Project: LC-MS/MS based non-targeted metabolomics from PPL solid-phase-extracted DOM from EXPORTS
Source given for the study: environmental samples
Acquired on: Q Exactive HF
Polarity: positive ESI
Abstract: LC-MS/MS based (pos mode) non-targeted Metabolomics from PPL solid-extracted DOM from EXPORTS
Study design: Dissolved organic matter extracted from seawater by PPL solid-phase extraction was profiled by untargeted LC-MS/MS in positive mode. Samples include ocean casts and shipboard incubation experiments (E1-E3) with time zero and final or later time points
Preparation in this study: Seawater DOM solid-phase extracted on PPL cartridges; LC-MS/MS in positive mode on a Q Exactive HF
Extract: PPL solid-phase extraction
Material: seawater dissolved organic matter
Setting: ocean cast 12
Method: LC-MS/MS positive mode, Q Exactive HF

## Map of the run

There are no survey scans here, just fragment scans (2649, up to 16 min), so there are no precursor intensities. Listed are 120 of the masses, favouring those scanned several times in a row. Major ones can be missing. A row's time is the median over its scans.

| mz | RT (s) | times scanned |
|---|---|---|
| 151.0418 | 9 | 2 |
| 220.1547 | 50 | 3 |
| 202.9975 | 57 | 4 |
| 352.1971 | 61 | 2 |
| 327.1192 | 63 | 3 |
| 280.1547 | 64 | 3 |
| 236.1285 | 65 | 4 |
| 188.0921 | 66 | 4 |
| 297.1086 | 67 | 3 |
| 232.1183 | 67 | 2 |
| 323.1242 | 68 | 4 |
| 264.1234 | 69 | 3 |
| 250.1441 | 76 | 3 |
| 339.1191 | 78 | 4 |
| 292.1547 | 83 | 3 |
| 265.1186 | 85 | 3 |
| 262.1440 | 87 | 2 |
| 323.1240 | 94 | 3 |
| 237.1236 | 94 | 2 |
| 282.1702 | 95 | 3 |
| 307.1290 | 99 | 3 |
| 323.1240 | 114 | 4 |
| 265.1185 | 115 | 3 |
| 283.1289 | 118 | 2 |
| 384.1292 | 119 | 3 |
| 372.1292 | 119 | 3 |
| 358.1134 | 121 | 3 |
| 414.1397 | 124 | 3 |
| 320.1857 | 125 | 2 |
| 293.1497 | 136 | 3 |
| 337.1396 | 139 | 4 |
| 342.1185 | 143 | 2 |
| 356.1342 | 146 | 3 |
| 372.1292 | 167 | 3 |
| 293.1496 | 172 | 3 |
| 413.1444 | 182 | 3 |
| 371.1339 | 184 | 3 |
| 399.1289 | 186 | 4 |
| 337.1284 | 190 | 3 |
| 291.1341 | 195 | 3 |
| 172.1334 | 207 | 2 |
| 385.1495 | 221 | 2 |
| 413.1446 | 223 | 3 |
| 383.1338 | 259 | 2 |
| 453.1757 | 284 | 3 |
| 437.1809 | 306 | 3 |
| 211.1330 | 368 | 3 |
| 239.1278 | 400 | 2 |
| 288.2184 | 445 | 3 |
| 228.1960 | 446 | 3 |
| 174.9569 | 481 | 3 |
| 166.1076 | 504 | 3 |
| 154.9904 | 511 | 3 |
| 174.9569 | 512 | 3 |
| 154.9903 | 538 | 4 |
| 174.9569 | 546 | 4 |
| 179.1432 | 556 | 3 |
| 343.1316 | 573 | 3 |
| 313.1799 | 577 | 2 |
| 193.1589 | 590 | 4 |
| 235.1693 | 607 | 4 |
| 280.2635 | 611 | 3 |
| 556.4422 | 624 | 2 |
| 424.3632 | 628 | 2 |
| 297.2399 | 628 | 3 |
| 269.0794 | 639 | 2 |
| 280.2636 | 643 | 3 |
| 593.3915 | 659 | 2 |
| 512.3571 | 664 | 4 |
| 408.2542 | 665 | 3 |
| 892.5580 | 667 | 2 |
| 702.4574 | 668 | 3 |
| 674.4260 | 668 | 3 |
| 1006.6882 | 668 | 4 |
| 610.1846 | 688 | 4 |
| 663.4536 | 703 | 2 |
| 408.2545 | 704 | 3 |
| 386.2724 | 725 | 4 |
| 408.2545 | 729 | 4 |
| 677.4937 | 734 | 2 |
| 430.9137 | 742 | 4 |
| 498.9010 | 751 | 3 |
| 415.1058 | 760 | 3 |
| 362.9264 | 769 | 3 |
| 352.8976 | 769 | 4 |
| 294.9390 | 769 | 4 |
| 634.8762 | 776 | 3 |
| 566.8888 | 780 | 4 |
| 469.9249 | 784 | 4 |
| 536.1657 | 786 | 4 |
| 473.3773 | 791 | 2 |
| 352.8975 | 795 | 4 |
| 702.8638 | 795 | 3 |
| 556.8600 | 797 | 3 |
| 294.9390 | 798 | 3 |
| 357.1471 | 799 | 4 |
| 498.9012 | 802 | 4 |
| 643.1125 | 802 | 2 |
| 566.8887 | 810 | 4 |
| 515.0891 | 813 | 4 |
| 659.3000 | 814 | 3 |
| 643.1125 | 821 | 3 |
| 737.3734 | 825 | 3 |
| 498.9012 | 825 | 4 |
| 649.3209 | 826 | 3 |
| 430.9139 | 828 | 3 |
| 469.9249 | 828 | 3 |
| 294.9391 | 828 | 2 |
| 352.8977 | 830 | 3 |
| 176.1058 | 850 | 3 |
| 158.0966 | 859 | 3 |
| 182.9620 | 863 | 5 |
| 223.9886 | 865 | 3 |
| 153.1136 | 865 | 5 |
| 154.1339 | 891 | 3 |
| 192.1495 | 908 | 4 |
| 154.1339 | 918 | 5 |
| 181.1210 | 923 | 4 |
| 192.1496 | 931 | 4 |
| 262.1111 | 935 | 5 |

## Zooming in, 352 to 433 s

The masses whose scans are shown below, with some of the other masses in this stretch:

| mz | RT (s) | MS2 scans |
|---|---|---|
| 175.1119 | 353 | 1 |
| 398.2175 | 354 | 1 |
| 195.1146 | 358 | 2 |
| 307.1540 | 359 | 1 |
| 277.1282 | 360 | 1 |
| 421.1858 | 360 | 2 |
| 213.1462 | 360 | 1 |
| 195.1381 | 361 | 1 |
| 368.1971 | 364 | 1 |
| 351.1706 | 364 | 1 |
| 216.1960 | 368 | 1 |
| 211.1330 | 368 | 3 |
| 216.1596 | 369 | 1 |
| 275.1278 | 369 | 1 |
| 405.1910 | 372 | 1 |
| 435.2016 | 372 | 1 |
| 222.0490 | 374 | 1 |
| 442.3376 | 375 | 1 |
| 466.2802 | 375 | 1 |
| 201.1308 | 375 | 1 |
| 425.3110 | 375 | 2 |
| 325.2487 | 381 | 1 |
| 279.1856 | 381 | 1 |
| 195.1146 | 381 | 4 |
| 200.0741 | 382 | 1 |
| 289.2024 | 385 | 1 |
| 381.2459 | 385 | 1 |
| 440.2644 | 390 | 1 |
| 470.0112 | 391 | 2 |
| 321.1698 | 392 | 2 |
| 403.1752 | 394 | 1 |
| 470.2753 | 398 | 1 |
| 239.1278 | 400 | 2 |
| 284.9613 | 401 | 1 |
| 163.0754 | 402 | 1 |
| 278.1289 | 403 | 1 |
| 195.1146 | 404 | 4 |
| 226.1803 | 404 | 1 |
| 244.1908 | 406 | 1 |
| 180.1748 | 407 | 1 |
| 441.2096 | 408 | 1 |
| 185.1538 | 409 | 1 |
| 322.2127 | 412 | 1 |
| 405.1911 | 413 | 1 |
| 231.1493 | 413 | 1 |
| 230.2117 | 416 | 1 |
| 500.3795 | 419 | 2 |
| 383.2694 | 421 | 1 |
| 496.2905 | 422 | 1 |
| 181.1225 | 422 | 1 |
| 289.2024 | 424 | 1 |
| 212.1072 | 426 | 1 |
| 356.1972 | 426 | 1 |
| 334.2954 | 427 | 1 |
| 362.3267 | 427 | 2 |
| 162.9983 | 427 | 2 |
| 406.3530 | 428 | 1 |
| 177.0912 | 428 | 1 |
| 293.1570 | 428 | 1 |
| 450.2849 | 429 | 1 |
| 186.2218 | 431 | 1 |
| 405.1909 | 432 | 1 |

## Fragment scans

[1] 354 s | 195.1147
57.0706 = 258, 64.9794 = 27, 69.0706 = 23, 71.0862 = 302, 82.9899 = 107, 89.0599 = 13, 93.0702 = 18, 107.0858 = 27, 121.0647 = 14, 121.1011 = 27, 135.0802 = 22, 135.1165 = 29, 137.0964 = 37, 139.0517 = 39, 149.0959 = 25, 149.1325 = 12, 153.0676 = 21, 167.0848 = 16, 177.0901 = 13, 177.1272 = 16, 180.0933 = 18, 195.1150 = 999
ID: Ion C8H20O3P+, likely [M+H]+ of C8H19O3P; structure open. Confidence 0.96. Likely class: Organic phosphonic acids and derivatives.
Annotated peaks:
m/z 195.1150 C8H20O3P+ (precursor)
m/z 153.0676 C5H14O3P+ loss of C3H6
m/z 139.0517 C4H12O3P+ loss of C4H8
m/z 107.0858 C8H11+
m/z 93.0702 C7H9+
m/z 82.9899 H4O3P+
m/z 71.0862 C5H11+
m/z 69.0706 C5H9+
m/z 57.0706 C4H9+

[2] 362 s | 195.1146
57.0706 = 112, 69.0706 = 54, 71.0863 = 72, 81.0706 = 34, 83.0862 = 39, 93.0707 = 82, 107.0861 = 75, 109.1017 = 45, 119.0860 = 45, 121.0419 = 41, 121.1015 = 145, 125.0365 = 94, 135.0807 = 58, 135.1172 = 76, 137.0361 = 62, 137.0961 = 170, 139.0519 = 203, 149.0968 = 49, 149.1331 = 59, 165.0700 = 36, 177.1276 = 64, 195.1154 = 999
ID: Ion C8H20O3P+, likely [M+H]+ of C8H19O3P; structure open. Confidence 0.92. Likely class: Organic phosphonic acids and derivatives.
Annotated peaks:
m/z 195.1154 C8H20O3P+ (precursor)
m/z 139.0519 C4H12O3P+ loss of C4H8
m/z 137.0361 C4H10O3P+ loss of C4H10
m/z 125.0365 C3H10O3P+ loss of C5H10
m/z 109.1017 C8H13+
m/z 107.0861 C8H11+
m/z 93.0707 C7H9+
m/z 83.0862 C6H11+
m/z 81.0706 C6H9+
m/z 71.0863 C5H11+
m/z 69.0706 C5H9+
m/z 57.0706 C4H9+

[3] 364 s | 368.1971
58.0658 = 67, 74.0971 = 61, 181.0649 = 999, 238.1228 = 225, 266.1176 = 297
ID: Best ion formula, uncertain: C21H26N3O3+. Confidence 0.80.
Annotated peaks:
m/z 266.1176 C17H16NO2+
m/z 238.1228 C16H16NO+
m/z 181.0649 C13H9O+
m/z 74.0971 C4H12N+
m/z 58.0658 C3H8N+

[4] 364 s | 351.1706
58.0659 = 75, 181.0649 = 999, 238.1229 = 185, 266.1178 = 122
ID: Best ion formula, uncertain: C21H23N2O3+. Confidence 0.80.
Annotated peaks:
m/z 266.1178 C17H16NO2+ loss of C4H7NO
m/z 238.1229 C16H16NO+
m/z 181.0649 C13H9O+
m/z 58.0659 C3H8N+

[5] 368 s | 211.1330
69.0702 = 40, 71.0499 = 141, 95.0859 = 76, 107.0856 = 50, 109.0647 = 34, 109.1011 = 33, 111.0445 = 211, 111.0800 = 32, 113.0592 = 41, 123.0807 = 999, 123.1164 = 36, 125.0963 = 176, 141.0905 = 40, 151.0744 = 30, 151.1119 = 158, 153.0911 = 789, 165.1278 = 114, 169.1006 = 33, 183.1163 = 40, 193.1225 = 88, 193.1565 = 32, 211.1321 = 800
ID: The ion is C12H19O3+. Confidence 1.00.
Annotated peaks:
m/z 211.1321 C12H19O3+ (precursor)
m/z 193.1225 C12H17O2+ loss of H2O
m/z 165.1278 C11H17O+ loss of CH2O2
m/z 153.0911 C9H13O2+ loss of C3H6O
m/z 151.1119 C10H15O+ loss of C2H4O2
m/z 141.0905 C8H13O2+ loss of C4H6O
m/z 125.0963 C8H13O+ loss of C4H6O2
m/z 123.0807 C8H11O+ loss of C4H8O2
m/z 113.0592 C6H9O2+ loss of C6H10O
m/z 111.0445 C6H7O2+
m/z 107.0856 C8H11+
m/z 95.0859 C7H11+
m/z 71.0499 C4H7O+
m/z 69.0702 C5H9+

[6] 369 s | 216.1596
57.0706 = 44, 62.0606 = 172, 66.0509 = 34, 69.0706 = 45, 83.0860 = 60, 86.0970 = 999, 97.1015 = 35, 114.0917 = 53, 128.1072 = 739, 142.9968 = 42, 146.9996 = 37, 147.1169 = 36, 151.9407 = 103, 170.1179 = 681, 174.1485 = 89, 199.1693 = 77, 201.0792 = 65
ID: Ethyl 3-(N-butylacetamido)propionate, CCCCN(CCC(=O)OCC)C(C)=O; C11H21NO3, [M+H]+. No standard was run. Confidence 0.93. Likely class: Carboxylic acids and derivatives.
Annotated peaks:
m/z 174.1485 C9H20NO2+ loss of C2H2O
m/z 170.1179 C9H16NO2+ loss of C2H6O
m/z 128.1072 C7H14NO+ from *CN(CCCC)C(C)=O
m/z 114.0917 C6H12NO+ from *N(CCCC)C(C)=O
m/z 86.0970 C5H12N+
m/z 83.0860 C6H11+
m/z 69.0706 C5H9+
m/z 62.0606 C2H8NO+
m/z 57.0706 C4H9+ from *CCCC
Possible structures for C11H21NO3 [M+H]+ (probability):
93% Ethyl 3-(N-butylacetamido)propionate, CCCCN(CCC(=O)OCC)C(C)=O
7% something else

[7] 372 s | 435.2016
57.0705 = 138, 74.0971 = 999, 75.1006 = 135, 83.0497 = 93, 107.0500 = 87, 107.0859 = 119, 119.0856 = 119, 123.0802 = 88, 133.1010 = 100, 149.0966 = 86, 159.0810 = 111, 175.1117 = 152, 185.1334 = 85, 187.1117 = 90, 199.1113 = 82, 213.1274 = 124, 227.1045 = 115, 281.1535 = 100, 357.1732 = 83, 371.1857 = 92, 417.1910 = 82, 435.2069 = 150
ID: Best ion formula, uncertain: C23H31O8+.

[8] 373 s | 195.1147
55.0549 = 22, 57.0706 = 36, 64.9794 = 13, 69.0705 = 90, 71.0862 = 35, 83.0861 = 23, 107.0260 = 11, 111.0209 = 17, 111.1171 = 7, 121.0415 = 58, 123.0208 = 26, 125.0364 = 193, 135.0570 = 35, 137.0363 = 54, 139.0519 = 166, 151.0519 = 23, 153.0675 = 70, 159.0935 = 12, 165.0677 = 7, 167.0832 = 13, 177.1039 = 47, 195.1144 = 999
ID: Ion C8H20O3P+, likely [M+H]+ of C8H19O3P; structure open. Confidence 0.97. Likely class: Organic phosphonic acids and derivatives.
Annotated peaks:
m/z 195.1144 C8H20O3P+ (precursor)
m/z 167.0832 C6H16O3P+ loss of C2H4
m/z 153.0675 C5H14O3P+ loss of C3H6
m/z 151.0519 C5H12O3P+ loss of C3H8
m/z 139.0519 C4H12O3P+ loss of C4H8
m/z 137.0363 C4H10O3P+ loss of C4H10
m/z 125.0364 C3H10O3P+ loss of C5H10
m/z 123.0208 C3H8O3P+ loss of C5H12
m/z 111.0209 C2H8O3P+ loss of C6H12
m/z 83.0861 C6H11+
m/z 71.0862 C5H11+
m/z 69.0705 C5H9+
m/z 57.0706 C4H9+
m/z 55.0549 C4H7+
Possible structures for C8H19O3P [M+H]+ (probability):
27% Octylphosphonic acid, CCCCCCCCP(=O)(O)O
73% something else

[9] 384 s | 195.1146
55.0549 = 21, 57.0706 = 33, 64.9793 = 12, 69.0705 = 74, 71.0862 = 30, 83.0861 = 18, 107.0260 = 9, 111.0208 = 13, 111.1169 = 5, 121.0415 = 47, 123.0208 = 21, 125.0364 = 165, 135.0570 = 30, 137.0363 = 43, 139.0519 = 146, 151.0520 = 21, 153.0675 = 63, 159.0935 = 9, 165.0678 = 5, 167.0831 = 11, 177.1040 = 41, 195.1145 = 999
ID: Ion C8H20O3P+, likely [M+H]+ of C8H19O3P; structure open. Confidence 0.97. Likely class: Organic phosphonic acids and derivatives.
Annotated peaks:
m/z 195.1145 C8H20O3P+ (precursor)
m/z 167.0831 C6H16O3P+ loss of C2H4
m/z 153.0675 C5H14O3P+ loss of C3H6
m/z 151.0520 C5H12O3P+ loss of C3H8
m/z 139.0519 C4H12O3P+ loss of C4H8
m/z 137.0363 C4H10O3P+ loss of C4H10
m/z 125.0364 C3H10O3P+ loss of C5H10
m/z 123.0208 C3H8O3P+ loss of C5H12
m/z 111.0208 C2H8O3P+ loss of C6H12
m/z 83.0861 C6H11+
m/z 71.0862 C5H11+
m/z 69.0705 C5H9+
m/z 57.0706 C4H9+
m/z 55.0549 C4H7+
Possible structures for C8H19O3P [M+H]+ (probability):
27% Octylphosphonic acid, CCCCCCCCP(=O)(O)O
73% something else

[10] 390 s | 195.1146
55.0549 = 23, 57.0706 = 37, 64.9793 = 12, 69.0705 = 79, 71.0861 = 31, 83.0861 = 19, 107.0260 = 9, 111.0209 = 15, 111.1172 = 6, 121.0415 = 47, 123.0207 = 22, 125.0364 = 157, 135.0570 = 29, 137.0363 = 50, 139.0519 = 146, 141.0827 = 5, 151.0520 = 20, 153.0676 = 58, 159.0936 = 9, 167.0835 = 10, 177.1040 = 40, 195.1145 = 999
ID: Ion C8H20O3P+, likely [M+H]+ of C8H19O3P; structure open. Confidence 0.96. Likely class: Organic phosphonic acids and derivatives.
Annotated peaks:
m/z 195.1145 C8H20O3P+ (precursor)
m/z 167.0835 C6H16O3P+ loss of C2H4
m/z 153.0676 C5H14O3P+ loss of C3H6
m/z 151.0520 C5H12O3P+ loss of C3H8
m/z 139.0519 C4H12O3P+ loss of C4H8
m/z 137.0363 C4H10O3P+ loss of C4H10
m/z 125.0364 C3H10O3P+ loss of C5H10
m/z 123.0207 C3H8O3P+ loss of C5H12
m/z 111.0209 C2H8O3P+ loss of C6H12
m/z 83.0861 C6H11+
m/z 71.0861 C5H11+
m/z 69.0705 C5H9+
m/z 57.0706 C4H9+
m/z 55.0549 C4H7+
Possible structures for C8H19O3P [M+H]+ (probability):
27% Octylphosphonic acid, CCCCCCCCP(=O)(O)O
73% something else

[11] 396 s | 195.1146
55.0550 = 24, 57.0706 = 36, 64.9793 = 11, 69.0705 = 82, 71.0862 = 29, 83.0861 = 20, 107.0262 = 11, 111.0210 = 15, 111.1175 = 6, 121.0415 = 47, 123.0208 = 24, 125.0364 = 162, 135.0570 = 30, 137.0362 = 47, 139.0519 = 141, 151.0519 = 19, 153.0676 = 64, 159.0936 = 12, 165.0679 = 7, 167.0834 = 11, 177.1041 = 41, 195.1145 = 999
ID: Ion C8H20O3P+, likely [M+H]+ of C8H19O3P; structure open. Confidence 0.97. Likely class: Organic phosphonic acids and derivatives.
Annotated peaks:
m/z 195.1145 C8H20O3P+ (precursor)
m/z 167.0834 C6H16O3P+ loss of C2H4
m/z 165.0679 C6H14O3P+ loss of C2H6
m/z 153.0676 C5H14O3P+ loss of C3H6
m/z 151.0519 C5H12O3P+ loss of C3H8
m/z 139.0519 C4H12O3P+ loss of C4H8
m/z 137.0362 C4H10O3P+ loss of C4H10
m/z 125.0364 C3H10O3P+ loss of C5H10
m/z 123.0208 C3H8O3P+ loss of C5H12
m/z 111.0210 C2H8O3P+ loss of C6H12
m/z 83.0861 C6H11+
m/z 71.0862 C5H11+
m/z 69.0705 C5H9+
m/z 57.0706 C4H9+
m/z 55.0550 C4H7+
Possible structures for C8H19O3P [M+H]+ (probability):
27% Octylphosphonic acid, CCCCCCCCP(=O)(O)O
73% something else

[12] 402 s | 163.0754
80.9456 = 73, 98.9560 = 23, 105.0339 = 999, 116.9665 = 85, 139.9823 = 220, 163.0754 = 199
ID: The ion is C10H11O2+. Possibly formed in the source. Confidence 1.00.
Annotated peaks:
m/z 163.0754 C10H11O2+ (precursor)
m/z 105.0339 C7H5O+ loss of C3H6O

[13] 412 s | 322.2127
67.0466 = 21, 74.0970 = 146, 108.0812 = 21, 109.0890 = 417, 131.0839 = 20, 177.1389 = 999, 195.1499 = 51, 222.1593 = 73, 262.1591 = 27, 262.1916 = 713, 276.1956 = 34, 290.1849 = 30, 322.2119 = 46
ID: Best ion formula, uncertain: C17H28N3O3+. Confidence 0.71.
Annotated peaks:
m/z 322.2119 C17H28N3O3+ (precursor)
m/z 262.1916 C15H24N3O+ loss of C2H4O2
m/z 195.1499 C11H19N2O+
m/z 177.1389 C11H17N2+
m/z 74.0970 C4H12N+

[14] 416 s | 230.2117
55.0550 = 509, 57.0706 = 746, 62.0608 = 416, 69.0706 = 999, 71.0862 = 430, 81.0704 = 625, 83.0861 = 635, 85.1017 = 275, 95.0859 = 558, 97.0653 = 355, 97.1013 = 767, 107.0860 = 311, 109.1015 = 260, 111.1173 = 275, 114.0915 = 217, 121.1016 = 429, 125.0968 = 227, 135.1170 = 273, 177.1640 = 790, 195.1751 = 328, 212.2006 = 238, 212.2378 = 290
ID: Ion C13H28NO2+, likely [M+H]+ of C13H27NO2; structure open. Confidence 0.80. Likely class: Fatty Acyls.
Annotated peaks:
m/z 212.2006 C13H26NO+ loss of H2O
m/z 195.1751 C13H23O+ loss of H2O + NH3
m/z 177.1640 C13H21+ loss of 2 H2O + NH3
m/z 135.1170 C10H15+
m/z 125.0968 C8H13O+
m/z 121.1016 C9H13+
m/z 114.0915 C6H12NO+
m/z 111.1173 C8H15+
m/z 109.1015 C8H13+
m/z 107.0860 C8H11+
m/z 97.1013 C7H13+
m/z 97.0653 C6H9O+
m/z 95.0859 C7H11+
m/z 85.1017 C6H13+
m/z 83.0861 C6H11+
m/z 81.0704 C6H9+
m/z 71.0862 C5H11+
m/z 69.0706 C5H9+
m/z 62.0608 C2H8NO+
m/z 57.0706 C4H9+
m/z 55.0550 C4H7+
Possible structures for C13H27NO2 [M+H]+ (probability):
7% NC(=O)CCCCCCCCCCCCO (in silico)
5% 13-amino-tridecanoic acid, NCCCCCCCCCCCCC(=O)O
5% 12-aminotridecanoic acid, CC(N)CCCCCCCCCCC(=O)O
83% something else

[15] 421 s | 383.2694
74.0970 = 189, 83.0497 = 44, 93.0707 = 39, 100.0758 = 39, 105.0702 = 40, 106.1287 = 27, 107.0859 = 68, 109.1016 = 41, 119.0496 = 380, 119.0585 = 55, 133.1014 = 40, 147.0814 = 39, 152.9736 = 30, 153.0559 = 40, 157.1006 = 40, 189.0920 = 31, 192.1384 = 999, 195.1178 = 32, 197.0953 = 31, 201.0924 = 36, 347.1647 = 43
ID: The ion is C24H35N2O2+. Confidence 0.97.
Annotated peaks:
m/z 192.1384 C12H18NO+
m/z 133.1014 C10H13+
m/z 119.0496 C8H7O+
m/z 109.1016 C8H13+
m/z 107.0859 C8H11+
m/z 83.0497 C5H7O+
m/z 74.0970 C4H12N+

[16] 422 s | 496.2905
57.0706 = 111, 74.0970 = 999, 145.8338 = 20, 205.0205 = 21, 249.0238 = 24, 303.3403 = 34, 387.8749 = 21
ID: Best ion formula, uncertain: C26H42NO8+. This ion alone may not settle the call. Confidence 0.72.
Annotated peaks:
m/z 74.0970 C4H12N+
m/z 57.0706 C4H9+

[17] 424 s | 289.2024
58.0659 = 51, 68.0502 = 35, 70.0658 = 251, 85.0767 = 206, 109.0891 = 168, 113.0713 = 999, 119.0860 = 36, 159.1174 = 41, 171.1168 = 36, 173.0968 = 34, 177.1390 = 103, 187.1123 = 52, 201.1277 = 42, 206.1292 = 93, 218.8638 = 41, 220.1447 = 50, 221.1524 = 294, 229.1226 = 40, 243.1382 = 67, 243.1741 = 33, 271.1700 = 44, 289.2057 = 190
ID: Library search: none. Candidate ion formulas, none certain: C16H25N4O+, score 0.47. By mass alone: 113.0713 C5H9N2O+, 85.0767 C4H9N2+, 70.0658 C4H8N+.

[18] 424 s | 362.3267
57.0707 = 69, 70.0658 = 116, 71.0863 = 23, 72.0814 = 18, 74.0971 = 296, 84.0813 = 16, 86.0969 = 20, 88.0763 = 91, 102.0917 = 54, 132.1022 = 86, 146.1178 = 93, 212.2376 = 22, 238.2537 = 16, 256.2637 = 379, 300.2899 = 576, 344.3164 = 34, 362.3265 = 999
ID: The ion is C20H44NO4+. Confidence 1.00. Likely class: Organonitrogen compounds.
Annotated peaks:
m/z 362.3265 C20H44NO4+ (precursor)
m/z 344.3164 C20H42NO3+ loss of H2O
m/z 300.2899 C18H38NO2+ loss of C2H6O2
m/z 256.2637 C16H34NO+
m/z 146.1178 C7H16NO2+
m/z 132.1022 C6H14NO2+
m/z 102.0917 C5H12NO+
m/z 88.0763 C4H10NO+
m/z 74.0971 C4H12N+
m/z 71.0863 C5H11+
m/z 70.0658 C4H8N+
m/z 57.0707 C4H9+

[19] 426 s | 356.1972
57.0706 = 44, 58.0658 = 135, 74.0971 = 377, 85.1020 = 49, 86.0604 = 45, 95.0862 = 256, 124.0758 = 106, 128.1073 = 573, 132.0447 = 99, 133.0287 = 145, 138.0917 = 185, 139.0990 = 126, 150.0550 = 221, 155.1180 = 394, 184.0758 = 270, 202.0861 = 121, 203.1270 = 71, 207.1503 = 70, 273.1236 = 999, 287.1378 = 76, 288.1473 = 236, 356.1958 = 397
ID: Best ion formula, uncertain: C20H26N3O3+. Confidence 0.53.
Annotated peaks:
m/z 356.1958 C20H26N3O3+ (precursor)
m/z 288.1473 C16H20N2O3+•
m/z 273.1236 C15H17N2O3+ loss of C5H9N
m/z 207.1503 C12H19N2O+
m/z 202.0861 C12H12NO2+
m/z 184.0758 C12H10NO+
m/z 155.1180 C8H15N2O+
m/z 150.0550 C8H8NO2+
m/z 138.0917 C8H12NO+
m/z 133.0287 C8H5O2+
m/z 132.0447 C8H6NO+
m/z 128.1073 C7H14NO+
m/z 124.0758 C7H10NO+
m/z 95.0862 C7H11+
m/z 86.0604 C4H8NO+
m/z 85.1020 C6H13+
m/z 74.0971 C4H12N+
m/z 58.0658 C3H8N+
m/z 57.0706 C4H9+

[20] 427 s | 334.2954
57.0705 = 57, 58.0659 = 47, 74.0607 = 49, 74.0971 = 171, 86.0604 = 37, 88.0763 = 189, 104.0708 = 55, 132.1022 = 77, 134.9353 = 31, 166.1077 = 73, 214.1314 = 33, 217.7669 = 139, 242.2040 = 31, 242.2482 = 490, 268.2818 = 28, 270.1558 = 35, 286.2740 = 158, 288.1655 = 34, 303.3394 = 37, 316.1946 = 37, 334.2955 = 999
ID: The ion is C18H40NO4+. Confidence 0.97. Likely class: Organonitrogen compounds.
Annotated peaks:
m/z 334.2955 C18H40NO4+ (precursor)
m/z 242.2482 C15H32NO+ loss of C3H8O3
m/z 166.1077 C6H16NO4+
m/z 132.1022 C6H14NO2+
m/z 104.0708 C4H10NO2+
m/z 88.0763 C4H10NO+
m/z 86.0604 C4H8NO+
m/z 74.0971 C4H12N+
m/z 74.0607 C3H8NO+
m/z 58.0659 C3H8N+
m/z 57.0705 C4H9+

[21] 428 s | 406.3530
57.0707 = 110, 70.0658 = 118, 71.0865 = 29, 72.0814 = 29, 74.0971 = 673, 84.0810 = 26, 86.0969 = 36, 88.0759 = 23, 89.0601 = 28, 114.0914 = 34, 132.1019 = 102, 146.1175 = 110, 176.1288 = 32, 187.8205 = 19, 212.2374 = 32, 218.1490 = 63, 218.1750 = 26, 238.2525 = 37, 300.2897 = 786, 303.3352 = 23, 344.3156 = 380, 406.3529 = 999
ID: Tentatively CCCCCCCCCCCCN(CCOCCO)CCOCCOCCO or a related isomer (C22H47NO5, [M+H]+). Confidence 0.50.
Annotated peaks:
m/z 406.3529 C22H48NO5+ (precursor)
m/z 300.2897 C18H38NO2+
m/z 212.2374 C14H30N+
m/z 176.1288 C8H18NO3+
m/z 146.1175 C7H16NO2+
m/z 132.1019 C6H14NO2+
m/z 114.0914 C6H12NO+
m/z 86.0969 C5H12N+
m/z 74.0971 C4H12N+
m/z 70.0658 C4H8N+
m/z 57.0707 C4H9+

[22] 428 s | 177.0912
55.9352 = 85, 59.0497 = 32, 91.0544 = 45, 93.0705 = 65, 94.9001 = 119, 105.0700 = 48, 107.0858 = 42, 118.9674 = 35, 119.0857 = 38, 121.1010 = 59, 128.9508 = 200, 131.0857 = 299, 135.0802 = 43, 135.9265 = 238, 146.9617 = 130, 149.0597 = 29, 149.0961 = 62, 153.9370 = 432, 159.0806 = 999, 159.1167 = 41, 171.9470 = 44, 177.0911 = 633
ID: Ion C11H13O2+, likely [M+H]+ of C11H12O2; structure open. Confidence 0.85.
Annotated peaks:
m/z 177.0911 C11H13O2+ (precursor)
m/z 159.0806 C11H11O+ loss of H2O
m/z 149.0961 C10H13O+ loss of CO
m/z 135.0802 C9H11O+ loss of C2H2O
m/z 131.0857 C10H11+ loss of CH2O2
m/z 121.1010 C9H13+ loss of C2O2
m/z 107.0858 C8H11+ loss of C3H2O2
m/z 105.0700 C8H9+ loss of C3H4O2
m/z 93.0705 C7H9+ loss of C4H4O2
m/z 91.0544 C7H7+ loss of C4H6O2

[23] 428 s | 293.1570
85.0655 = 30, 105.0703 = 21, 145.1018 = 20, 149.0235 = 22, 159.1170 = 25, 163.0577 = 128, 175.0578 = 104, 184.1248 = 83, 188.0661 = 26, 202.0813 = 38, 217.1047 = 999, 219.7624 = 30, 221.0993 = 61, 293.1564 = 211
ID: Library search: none. Candidate ion formulas, none certain: C17H25O2S+, score 0.79. Under C17H25O2S+: assigned product ions: 221.0993 C13H17OS+, 217.1047 C14H17S+, 175.0578 C11H11S+, 163.0577 C10H11S+.

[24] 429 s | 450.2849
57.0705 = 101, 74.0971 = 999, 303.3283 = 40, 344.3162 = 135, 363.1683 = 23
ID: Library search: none. Candidate ion formulas, none certain: C25H40NO6+, score 0.46. By mass alone: 74.0971 C4H12N+, 57.0705 C4H9+.

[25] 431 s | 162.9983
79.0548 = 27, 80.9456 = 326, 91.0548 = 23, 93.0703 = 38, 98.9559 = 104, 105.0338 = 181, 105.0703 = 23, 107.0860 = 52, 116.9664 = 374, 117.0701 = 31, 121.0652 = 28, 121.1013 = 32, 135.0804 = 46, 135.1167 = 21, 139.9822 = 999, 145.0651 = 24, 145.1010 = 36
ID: Reads as inorganic or metal-containing ion. A better scan would help confirm this. Confidence 0.78.

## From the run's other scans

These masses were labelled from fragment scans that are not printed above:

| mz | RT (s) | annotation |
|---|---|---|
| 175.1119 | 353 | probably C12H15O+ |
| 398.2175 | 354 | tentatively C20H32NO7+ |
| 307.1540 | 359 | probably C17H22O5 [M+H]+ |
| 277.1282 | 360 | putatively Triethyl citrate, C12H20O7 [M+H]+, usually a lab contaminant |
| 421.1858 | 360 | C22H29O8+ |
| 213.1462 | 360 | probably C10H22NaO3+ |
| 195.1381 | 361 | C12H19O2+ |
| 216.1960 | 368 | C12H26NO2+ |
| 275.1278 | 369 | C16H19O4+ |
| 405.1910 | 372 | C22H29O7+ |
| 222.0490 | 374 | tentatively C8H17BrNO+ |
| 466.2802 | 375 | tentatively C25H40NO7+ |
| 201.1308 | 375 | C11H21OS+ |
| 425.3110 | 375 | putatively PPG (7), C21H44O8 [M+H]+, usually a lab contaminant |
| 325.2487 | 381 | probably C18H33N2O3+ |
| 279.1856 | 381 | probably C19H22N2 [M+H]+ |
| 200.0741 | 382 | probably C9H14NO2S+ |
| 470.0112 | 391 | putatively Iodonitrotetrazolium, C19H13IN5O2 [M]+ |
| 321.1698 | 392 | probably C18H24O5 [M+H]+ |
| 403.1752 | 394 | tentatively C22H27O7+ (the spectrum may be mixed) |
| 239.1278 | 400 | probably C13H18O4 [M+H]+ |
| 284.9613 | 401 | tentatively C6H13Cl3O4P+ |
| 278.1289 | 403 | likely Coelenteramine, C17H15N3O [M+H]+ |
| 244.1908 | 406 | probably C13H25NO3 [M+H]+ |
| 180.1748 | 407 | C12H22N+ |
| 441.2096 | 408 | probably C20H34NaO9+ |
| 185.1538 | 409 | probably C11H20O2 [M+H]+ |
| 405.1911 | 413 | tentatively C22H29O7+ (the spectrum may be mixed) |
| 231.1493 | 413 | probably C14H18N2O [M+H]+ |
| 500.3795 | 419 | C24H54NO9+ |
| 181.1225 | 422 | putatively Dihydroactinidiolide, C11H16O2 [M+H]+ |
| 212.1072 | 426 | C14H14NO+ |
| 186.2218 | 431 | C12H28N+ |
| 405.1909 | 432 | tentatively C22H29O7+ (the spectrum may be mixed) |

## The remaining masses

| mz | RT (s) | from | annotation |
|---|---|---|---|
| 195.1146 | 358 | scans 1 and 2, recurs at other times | probably C8H19O3P [M+H]+ (perhaps background, or a peak's tail) |
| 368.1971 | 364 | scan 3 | tentatively C21H26N3O3+ |
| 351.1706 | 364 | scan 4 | tentatively C21H23N2O3+ |
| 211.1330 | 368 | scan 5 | C12H19O3+ |
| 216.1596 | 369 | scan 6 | Ethyl 3-(N-butylacetamido)propionate, C11H21NO3 [M+H]+ |
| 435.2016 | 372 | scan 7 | tentatively C23H31O8+ |
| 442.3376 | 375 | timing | probably [M+NH4]+ of the molecule that gives 425.3110 (putatively PPG (7)), usually a lab contaminant |
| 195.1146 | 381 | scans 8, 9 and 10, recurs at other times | probably C8H19O3P [M+H]+ (perhaps background, or a peak's tail) |
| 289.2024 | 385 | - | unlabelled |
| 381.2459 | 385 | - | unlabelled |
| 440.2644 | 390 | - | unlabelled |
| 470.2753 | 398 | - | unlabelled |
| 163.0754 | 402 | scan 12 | C10H11O2+ |
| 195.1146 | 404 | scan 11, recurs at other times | probably C8H19O3P [M+H]+ (perhaps background, or a peak's tail) |
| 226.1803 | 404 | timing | probably [M+H-H2O]+ of the molecule that gives 244.1908 (C13H25NO3) |
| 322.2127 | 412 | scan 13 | tentatively C17H28N3O3+ |
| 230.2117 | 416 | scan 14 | probably C13H27NO2 [M+H]+ |
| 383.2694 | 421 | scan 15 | C24H35N2O2+ |
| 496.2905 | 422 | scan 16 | tentatively C26H42NO8+ |
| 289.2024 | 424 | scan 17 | unlabelled |
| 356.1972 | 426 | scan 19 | tentatively C20H26N3O3+ |
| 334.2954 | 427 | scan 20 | C18H40NO4+ |
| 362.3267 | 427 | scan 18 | C20H44NO4+ |
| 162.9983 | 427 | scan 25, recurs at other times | probably an inorganic or metal-containing ion (perhaps background, or a peak's tail) |
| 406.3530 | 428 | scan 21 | tentatively CCCCCCCCCCCCN(CCOCCO)CCOCCOCCO or an isomer, C22H47NO5 [M+H]+, usually a lab contaminant |
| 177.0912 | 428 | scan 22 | probably C11H12O2 [M+H]+ |
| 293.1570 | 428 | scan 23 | unlabelled |
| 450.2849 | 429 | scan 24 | unlabelled |

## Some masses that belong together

- At 375 s, 2 masses probably come from one molecule, putatively PPG (7) (C21H44O8), usually a lab contaminant: 425.3110 [M+H]+ and 442.3376 [M+NH4]+.
- At 406 s, 2 masses probably come from one molecule, C13H25NO3: 244.1908 [M+H]+ and 226.1803 [M+H-H2O]+.